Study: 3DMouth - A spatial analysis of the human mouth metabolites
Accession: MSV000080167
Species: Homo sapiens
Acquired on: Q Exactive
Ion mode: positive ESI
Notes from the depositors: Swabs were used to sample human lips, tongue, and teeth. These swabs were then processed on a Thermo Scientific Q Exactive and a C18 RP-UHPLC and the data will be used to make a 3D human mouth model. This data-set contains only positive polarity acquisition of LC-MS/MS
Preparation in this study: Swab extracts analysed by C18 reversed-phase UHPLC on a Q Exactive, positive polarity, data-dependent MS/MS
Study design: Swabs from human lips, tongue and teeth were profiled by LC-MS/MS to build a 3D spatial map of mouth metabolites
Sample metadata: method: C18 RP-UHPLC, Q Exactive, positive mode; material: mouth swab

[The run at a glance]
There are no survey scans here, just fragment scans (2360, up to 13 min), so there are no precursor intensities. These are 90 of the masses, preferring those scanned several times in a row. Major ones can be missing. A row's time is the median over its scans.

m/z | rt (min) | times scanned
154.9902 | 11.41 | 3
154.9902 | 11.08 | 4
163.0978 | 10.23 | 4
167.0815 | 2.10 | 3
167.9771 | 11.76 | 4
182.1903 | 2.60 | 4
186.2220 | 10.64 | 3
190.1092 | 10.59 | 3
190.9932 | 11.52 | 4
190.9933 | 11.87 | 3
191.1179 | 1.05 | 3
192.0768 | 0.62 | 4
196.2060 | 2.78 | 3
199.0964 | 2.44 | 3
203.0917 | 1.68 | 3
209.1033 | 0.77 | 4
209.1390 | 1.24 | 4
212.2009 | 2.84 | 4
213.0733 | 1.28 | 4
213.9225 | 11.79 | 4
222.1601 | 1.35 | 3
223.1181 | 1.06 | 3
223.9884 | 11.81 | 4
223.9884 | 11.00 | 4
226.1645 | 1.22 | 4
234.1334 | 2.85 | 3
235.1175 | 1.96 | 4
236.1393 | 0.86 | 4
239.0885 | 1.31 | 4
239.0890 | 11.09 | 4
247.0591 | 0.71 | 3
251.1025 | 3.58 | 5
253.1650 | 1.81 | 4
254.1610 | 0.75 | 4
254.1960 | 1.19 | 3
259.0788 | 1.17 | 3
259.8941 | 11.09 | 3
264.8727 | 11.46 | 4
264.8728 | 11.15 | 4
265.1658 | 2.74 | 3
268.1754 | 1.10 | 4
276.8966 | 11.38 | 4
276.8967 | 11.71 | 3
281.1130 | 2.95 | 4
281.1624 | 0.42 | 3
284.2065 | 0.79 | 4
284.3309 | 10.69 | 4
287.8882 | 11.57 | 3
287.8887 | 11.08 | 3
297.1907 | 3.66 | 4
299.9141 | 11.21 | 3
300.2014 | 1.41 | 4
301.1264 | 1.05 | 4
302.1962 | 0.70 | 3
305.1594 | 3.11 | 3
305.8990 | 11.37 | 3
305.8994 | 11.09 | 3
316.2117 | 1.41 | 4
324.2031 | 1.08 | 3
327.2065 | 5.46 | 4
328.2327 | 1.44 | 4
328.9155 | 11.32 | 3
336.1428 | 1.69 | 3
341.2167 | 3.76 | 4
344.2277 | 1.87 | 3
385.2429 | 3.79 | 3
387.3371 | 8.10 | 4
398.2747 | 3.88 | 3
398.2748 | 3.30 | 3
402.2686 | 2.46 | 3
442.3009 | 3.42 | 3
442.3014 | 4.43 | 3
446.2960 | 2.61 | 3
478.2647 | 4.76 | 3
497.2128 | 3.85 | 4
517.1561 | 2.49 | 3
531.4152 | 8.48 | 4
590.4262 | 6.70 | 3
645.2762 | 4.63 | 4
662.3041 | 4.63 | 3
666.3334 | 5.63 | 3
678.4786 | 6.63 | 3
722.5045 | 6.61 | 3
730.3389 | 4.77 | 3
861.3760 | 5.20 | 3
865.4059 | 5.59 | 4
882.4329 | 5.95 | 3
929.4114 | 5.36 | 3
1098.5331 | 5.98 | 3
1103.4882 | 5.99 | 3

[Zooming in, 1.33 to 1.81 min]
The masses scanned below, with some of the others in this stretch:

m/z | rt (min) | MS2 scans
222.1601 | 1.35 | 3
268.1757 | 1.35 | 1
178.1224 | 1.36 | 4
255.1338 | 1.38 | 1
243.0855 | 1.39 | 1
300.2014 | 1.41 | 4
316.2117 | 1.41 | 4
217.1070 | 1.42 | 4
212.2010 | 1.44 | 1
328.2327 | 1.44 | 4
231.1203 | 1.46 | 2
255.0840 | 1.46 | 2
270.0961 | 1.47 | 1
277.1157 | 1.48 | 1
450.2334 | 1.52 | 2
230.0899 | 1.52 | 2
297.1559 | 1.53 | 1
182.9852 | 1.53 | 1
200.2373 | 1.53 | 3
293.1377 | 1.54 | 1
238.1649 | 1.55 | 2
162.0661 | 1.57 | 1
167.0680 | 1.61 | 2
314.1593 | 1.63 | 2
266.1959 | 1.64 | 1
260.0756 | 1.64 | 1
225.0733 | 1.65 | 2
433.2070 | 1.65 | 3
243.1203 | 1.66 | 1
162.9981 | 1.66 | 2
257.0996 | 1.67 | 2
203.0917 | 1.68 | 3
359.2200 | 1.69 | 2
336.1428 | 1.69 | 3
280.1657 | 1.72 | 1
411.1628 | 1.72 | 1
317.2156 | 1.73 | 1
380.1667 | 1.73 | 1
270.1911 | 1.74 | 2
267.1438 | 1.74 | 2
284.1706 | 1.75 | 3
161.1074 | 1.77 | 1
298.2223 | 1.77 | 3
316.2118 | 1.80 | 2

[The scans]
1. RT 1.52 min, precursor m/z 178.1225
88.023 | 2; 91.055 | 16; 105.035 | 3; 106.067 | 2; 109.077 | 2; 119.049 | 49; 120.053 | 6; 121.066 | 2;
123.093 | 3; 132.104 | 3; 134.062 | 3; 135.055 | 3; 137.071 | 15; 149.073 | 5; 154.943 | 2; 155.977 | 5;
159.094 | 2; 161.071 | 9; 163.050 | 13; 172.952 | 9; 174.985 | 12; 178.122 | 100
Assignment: Best ion formula, uncertain: C11H16NO+.
Annotated peaks:
  91.055 C7H7+ (loss of C4H9NO)
  105.035 C7H5O+ (loss of C4H11N)
  106.067 C7H8N+ (loss of C4H8O)
  119.049 C8H7O+ (loss of C3H9N)
  121.066 C8H9O+ (loss of C3H7N)
  134.062 C8H8NO+ (loss of C3H8)
  178.122 C11H16NO+ precursor

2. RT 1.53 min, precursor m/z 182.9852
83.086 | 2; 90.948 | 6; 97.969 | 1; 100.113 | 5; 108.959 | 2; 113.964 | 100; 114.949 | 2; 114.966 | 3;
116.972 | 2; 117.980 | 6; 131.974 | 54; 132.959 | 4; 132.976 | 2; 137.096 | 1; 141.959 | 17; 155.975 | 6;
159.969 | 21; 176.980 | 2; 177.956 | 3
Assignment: Reads as inorganic or metal-containing ion.

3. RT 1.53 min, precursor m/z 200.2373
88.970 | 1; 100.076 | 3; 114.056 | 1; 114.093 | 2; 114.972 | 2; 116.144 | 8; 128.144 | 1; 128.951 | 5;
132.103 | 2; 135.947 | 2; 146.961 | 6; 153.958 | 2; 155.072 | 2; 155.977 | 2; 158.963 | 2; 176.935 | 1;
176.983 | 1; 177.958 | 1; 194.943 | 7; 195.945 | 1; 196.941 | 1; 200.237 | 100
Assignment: Best ion formula, uncertain: C13H30N+. A better scan would help confirm this.

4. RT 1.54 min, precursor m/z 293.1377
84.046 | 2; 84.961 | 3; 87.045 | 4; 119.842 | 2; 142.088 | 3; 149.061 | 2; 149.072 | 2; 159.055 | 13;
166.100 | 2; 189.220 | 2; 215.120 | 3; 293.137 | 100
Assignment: C15H18N4NaO+; most likely C15H18N4O as [M+Na]+. No structure assigned. This ion alone may not settle the call.
Annotated peaks:
  84.046 C4H6NO+
  149.072 C8H9N2O+ (loss of C7H9N2Na)
  215.120 C13H15N2O+ (loss of C2H3N2Na)
  293.137 C15H18N4NaO+ precursor

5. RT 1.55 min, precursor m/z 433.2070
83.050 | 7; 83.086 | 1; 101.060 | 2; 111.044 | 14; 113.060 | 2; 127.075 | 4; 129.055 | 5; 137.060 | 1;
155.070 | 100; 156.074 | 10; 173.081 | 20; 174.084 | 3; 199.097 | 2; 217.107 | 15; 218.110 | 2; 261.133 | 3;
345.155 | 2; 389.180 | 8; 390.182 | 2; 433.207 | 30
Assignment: Tentatively 1,4,7,14,17,20-hexaoxacyclohexacosane-8,13,21,26-tetrone, O=C1CCCCC(=O)OCCOCCOC(=O)CCCCC(=O)OCCOCCO1 (C20H32O10, [M+H]+). Class: Carboxylic acids and derivatives.
Candidates for C20H32O10 [M+H]+, with the chance of each:
  1,4,7,14,17,20-hexaoxacyclohexacosane-8,13,21,26-tetrone, O=C1CCCCC(=O)OCCOCCOC(=O)CCCCC(=O)OCCOCCO1 0.67
  something else 0.33
Annotated peaks:
  83.050 C5H7O+
  111.044 C6H7O2+
  127.075 C7H11O2+
  129.055 C6H9O3+
  217.107 C10H17O5+
  389.180 C18H29O9+ (loss of C2H4O)
  433.207 C20H33O10+ precursor

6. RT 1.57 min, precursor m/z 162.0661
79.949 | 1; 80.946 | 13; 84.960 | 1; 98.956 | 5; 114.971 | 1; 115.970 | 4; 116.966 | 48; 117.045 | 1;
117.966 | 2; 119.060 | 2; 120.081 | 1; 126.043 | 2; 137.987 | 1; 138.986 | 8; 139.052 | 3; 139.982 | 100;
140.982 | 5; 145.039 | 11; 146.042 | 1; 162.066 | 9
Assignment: Best ion formula, uncertain: C8H8N3O+. Some main peaks are unassigned, so the spectrum may be mixed.

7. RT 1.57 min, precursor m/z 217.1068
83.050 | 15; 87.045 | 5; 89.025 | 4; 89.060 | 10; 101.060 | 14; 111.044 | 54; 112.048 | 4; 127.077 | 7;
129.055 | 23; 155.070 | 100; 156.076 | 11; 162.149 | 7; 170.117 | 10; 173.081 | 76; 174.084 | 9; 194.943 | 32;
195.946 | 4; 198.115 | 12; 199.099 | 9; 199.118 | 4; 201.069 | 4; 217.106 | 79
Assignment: Best ion formula, uncertain: C10H17O5+.
Annotated peaks:
  83.050 C5H7O+ (loss of C5H10O4)
  87.045 C4H7O2+ (loss of C6H10O3)
  89.060 C4H9O2+ (loss of C6H8O3)
  101.060 C5H9O2+ (loss of C5H8O3)
  111.044 C6H7O2+ (loss of C4H10O3)
  127.077 C7H11O2+ (loss of C3H6O3)
  129.055 C6H9O3+ (loss of C4H8O2)
  199.099 C10H15O4+ (loss of H2O)
  217.106 C10H17O5+ precursor

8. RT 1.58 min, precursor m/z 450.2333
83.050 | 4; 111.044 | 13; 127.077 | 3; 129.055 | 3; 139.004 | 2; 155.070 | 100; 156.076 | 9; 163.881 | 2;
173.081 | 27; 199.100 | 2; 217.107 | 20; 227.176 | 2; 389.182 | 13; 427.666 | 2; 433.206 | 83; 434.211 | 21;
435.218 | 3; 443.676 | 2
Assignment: [M+NH4]+ of C20H32O10, probably 1,4,7,14,17,20-hexaoxacyclohexacosane-8,13,21,26-tetrone, O=C1CCCCC(=O)OCCOCCOC(=O)CCCCC(=O)OCCOCCO1.
Candidates for C20H32O10 [M+NH4]+, with the chance of each:
  1,4,7,14,17,20-hexaoxacyclohexacosane-8,13,21,26-tetrone, O=C1CCCCC(=O)OCCOCCOC(=O)CCCCC(=O)OCCOCCO1 0.74
  something else 0.26
Annotated peaks:
  83.050 C5H7O+
  111.044 C6H7O2+
  217.107 C10H17O5+
  389.182 C18H29O9+ (loss of C2H7NO)
  433.206 C20H33O10+ (loss of NH3)

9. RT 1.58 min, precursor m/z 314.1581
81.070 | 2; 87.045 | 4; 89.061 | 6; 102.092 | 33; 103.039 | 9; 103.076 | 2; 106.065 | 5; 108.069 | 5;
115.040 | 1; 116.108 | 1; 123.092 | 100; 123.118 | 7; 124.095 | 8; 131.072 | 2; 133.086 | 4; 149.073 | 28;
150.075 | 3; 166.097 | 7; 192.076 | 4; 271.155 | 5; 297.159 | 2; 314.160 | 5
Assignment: Best ion formula, uncertain: C15H24NO6+. This spectrum alone may not be enough to confirm it. Some main peaks are unassigned, so the spectrum may be mixed.

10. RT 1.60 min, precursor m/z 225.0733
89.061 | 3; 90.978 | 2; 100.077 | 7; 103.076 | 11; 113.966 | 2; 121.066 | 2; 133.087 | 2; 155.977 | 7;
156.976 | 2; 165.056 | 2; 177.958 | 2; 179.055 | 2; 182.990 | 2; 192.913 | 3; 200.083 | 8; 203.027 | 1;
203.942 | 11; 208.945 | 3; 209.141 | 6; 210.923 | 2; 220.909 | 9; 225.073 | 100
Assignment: Composition C9H14NaO5+; not identified further. This ion alone may not settle the call.

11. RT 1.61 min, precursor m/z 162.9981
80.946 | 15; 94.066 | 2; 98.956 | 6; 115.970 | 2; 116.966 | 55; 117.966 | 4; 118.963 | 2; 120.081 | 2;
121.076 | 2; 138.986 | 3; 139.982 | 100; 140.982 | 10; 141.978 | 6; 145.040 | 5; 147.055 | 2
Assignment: Reads as inorganic or metal-containing ion.

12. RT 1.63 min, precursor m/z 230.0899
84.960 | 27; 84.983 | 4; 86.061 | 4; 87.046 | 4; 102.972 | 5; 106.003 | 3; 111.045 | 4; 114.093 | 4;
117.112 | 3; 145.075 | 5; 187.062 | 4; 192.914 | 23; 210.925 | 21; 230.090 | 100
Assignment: Composition C10H13N3NaO2+; not identified further. This ion alone may not settle the call.

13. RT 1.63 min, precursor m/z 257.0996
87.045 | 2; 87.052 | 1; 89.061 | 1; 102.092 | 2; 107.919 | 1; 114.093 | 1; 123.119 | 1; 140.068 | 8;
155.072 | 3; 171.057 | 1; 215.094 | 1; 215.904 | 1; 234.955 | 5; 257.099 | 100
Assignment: Composition C10H18NaO6+; not identified further. This ion alone may not settle the call.

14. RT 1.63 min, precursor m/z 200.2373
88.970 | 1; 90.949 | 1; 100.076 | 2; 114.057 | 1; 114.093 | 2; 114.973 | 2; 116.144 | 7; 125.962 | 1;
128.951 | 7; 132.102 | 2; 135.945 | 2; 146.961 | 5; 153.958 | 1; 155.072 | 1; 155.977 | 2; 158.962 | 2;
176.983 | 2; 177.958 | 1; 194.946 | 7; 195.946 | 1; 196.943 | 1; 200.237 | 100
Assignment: Composition C13H30N+; not identified further. A better scan would help confirm this.

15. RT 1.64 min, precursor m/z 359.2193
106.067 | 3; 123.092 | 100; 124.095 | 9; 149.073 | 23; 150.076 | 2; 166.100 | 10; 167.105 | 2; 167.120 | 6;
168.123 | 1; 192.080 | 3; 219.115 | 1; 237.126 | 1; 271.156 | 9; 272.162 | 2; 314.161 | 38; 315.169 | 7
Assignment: Best ion formula, uncertain: C18H27N6O2+.
Annotated peaks:
  123.092 C7H11N2+
  149.073 C8H9N2O+
  271.156 C15H19N4O+ (loss of C3H8N2O)
  314.161 C16H20N5O2+ (loss of C2H7N)

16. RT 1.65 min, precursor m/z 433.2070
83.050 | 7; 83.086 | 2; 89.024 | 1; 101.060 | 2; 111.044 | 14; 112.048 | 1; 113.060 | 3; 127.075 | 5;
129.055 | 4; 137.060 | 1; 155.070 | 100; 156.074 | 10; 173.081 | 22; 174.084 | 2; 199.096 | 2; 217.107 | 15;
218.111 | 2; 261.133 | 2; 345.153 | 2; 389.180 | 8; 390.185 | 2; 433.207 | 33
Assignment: Tentatively 1,4,7,14,17,20-hexaoxacyclohexacosane-8,13,21,26-tetrone, O=C1CCCCC(=O)OCCOCCOC(=O)CCCCC(=O)OCCOCCO1 (C20H32O10, [M+H]+). Class: Carboxylic acids and derivatives.
Candidates for C20H32O10 [M+H]+, with the chance of each:
  1,4,7,14,17,20-hexaoxacyclohexacosane-8,13,21,26-tetrone, O=C1CCCCC(=O)OCCOCCOC(=O)CCCCC(=O)OCCOCCO1 0.67
  something else 0.33
Annotated peaks:
  83.050 C5H7O+
  111.044 C6H7O2+
  127.075 C7H11O2+
  217.107 C10H17O5+
  389.180 C18H29O9+ (loss of C2H4O)
  433.207 C20H33O10+ precursor

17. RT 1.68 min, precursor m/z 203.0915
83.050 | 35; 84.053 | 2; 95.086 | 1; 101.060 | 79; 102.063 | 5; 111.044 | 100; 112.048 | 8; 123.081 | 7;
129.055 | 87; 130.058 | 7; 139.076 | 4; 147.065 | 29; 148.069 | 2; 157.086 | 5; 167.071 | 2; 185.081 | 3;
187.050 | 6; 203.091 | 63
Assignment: C9H15O5+; most likely C9H14O5 as [M+H]+. No structure assigned.
Candidates, with the chance of each:
  6-(2,3-dihydroxypropoxy)-6-oxohexanoic acid, O=C(O)CCCCC(=O)OCC(O)CO as [M+H-H2O]+ 0.09
  6-(oxiran-2-ylmethoxy)-6-oxohexanoic acid, O=C(O)CCCCC(=O)OCC1CO1 as [M+H]+ 0.03
  O=C1CCCCC(=O)OCC(O)CO1 as [M+H]+ (in silico) 0.03
  something else 0.85
Annotated peaks:
  83.050 C5H7O+ (loss of C4H8O4)
  101.060 C5H9O2+ (loss of C4H6O3)
  111.044 C6H7O2+ (loss of C3H8O3)
  123.081 C8H11O+ (loss of CH4O4)
  129.055 C6H9O3+ (loss of C3H6O2)
  147.065 C6H11O4+ (loss of C3H4O)
  157.086 C8H13O3+ (loss of CH2O2)
  203.091 C9H15O5+ precursor

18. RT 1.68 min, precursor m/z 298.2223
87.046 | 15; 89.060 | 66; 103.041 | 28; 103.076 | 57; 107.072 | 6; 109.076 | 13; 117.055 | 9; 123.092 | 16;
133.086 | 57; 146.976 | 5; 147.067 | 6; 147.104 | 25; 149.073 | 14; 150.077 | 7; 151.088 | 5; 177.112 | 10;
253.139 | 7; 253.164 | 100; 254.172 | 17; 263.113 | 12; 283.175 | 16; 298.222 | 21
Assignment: Best ion formula, uncertain: C13H32NO6+.
Annotated peaks:
  87.046 C4H7O2+
  89.060 C4H9O2+
  103.041 C4H7O3+
  103.076 C5H11O2+
  107.072 C4H11O3+ (loss of C9H21NO3)
  117.055 C5H9O3+
  147.067 C6H11O4+
  147.104 C7H15O3+
  150.077 C5H12NO4+
  253.164 C11H25O6+ (loss of C2H7N)
  298.222 C13H32NO6+ precursor

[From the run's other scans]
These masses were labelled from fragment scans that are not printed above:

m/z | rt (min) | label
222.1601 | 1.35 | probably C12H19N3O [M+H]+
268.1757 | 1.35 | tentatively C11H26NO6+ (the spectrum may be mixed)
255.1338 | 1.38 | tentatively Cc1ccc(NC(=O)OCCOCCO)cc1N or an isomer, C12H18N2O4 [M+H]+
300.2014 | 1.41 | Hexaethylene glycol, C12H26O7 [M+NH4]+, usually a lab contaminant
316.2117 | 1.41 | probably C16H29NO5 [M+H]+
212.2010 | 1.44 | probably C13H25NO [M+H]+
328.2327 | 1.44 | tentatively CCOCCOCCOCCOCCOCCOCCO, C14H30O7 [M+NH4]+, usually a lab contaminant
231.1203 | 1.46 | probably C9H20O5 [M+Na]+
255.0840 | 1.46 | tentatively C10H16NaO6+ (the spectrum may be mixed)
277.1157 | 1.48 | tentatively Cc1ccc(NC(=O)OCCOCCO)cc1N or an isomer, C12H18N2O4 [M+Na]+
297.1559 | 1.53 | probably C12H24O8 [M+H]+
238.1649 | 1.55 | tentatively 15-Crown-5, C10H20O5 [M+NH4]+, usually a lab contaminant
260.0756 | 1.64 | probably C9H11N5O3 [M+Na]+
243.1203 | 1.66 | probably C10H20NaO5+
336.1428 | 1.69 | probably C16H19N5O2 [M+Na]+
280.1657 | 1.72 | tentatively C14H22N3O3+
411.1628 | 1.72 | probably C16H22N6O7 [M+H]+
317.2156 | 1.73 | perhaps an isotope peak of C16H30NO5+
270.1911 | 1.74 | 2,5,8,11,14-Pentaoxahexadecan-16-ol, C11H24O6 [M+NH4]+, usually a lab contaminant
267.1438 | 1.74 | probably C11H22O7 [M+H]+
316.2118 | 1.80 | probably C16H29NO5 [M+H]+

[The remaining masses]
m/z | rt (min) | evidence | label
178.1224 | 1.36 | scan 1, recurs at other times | tentatively C11H16NO+ (perhaps background, or a peak's tail)
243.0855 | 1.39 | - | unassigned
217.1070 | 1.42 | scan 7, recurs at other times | tentatively C10H17O5+ (perhaps background, or a peak's tail)
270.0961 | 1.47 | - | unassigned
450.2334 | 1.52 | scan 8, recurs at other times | likely 1,4,7,14,17,20-hexaoxacyclohexacosane-8,13,21,26-tetrone, C20H32O10 [M+NH4]+, usually a lab contaminant (perhaps background, or a peak's tail)
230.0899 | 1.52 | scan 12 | probably C10H13N3NaO2+
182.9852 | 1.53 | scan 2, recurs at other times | probably an inorganic or metal-containing ion (perhaps background, or a peak's tail)
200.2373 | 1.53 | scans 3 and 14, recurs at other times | tentatively C13H30N+ (perhaps background, or a peak's tail)
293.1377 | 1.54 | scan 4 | probably C15H18N4O [M+Na]+
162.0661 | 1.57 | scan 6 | tentatively C8H8N3O+ (the spectrum may be mixed)
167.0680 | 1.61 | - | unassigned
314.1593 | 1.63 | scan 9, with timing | tentatively C15H24NO6+ (the spectrum may be mixed), though it may just be [M+H]+ of the molecule that gives 336.1428 (C16H19N5O2)
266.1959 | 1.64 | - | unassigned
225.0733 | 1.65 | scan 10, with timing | probably [M+Na]+ of the molecule that gives 203.0917 (C9H14O5)
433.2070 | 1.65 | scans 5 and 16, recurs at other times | tentatively 1,4,7,14,17,20-hexaoxacyclohexacosane-8,13,21,26-tetrone, C20H32O10 [M+H]+, usually a lab contaminant (perhaps background, or a peak's tail)
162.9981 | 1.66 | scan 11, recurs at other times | probably an inorganic or metal-containing ion (perhaps background, or a peak's tail)
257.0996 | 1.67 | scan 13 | probably C10H18NaO6+
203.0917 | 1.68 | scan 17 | probably C9H14O5 [M+H]+
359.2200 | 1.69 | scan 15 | tentatively C18H27N6O2+
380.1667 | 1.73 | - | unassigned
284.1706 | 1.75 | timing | probably [M+NH4]+ of the molecule that gives 267.1438 (C11H22O7)
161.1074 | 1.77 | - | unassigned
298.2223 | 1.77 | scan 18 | tentatively C13H32NO6+, in a PEG-type series, so probably a contaminant

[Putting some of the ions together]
- At 1.68 min, 2 masses probably come from one molecule, C9H14O5: 203.0917 [M+H]+ and 225.0733 [M+Na]+.
- At 1.74 min, 2 masses probably come from one molecule, C11H22O7: 267.1438 [M+H]+ and 284.1706 [M+NH4]+.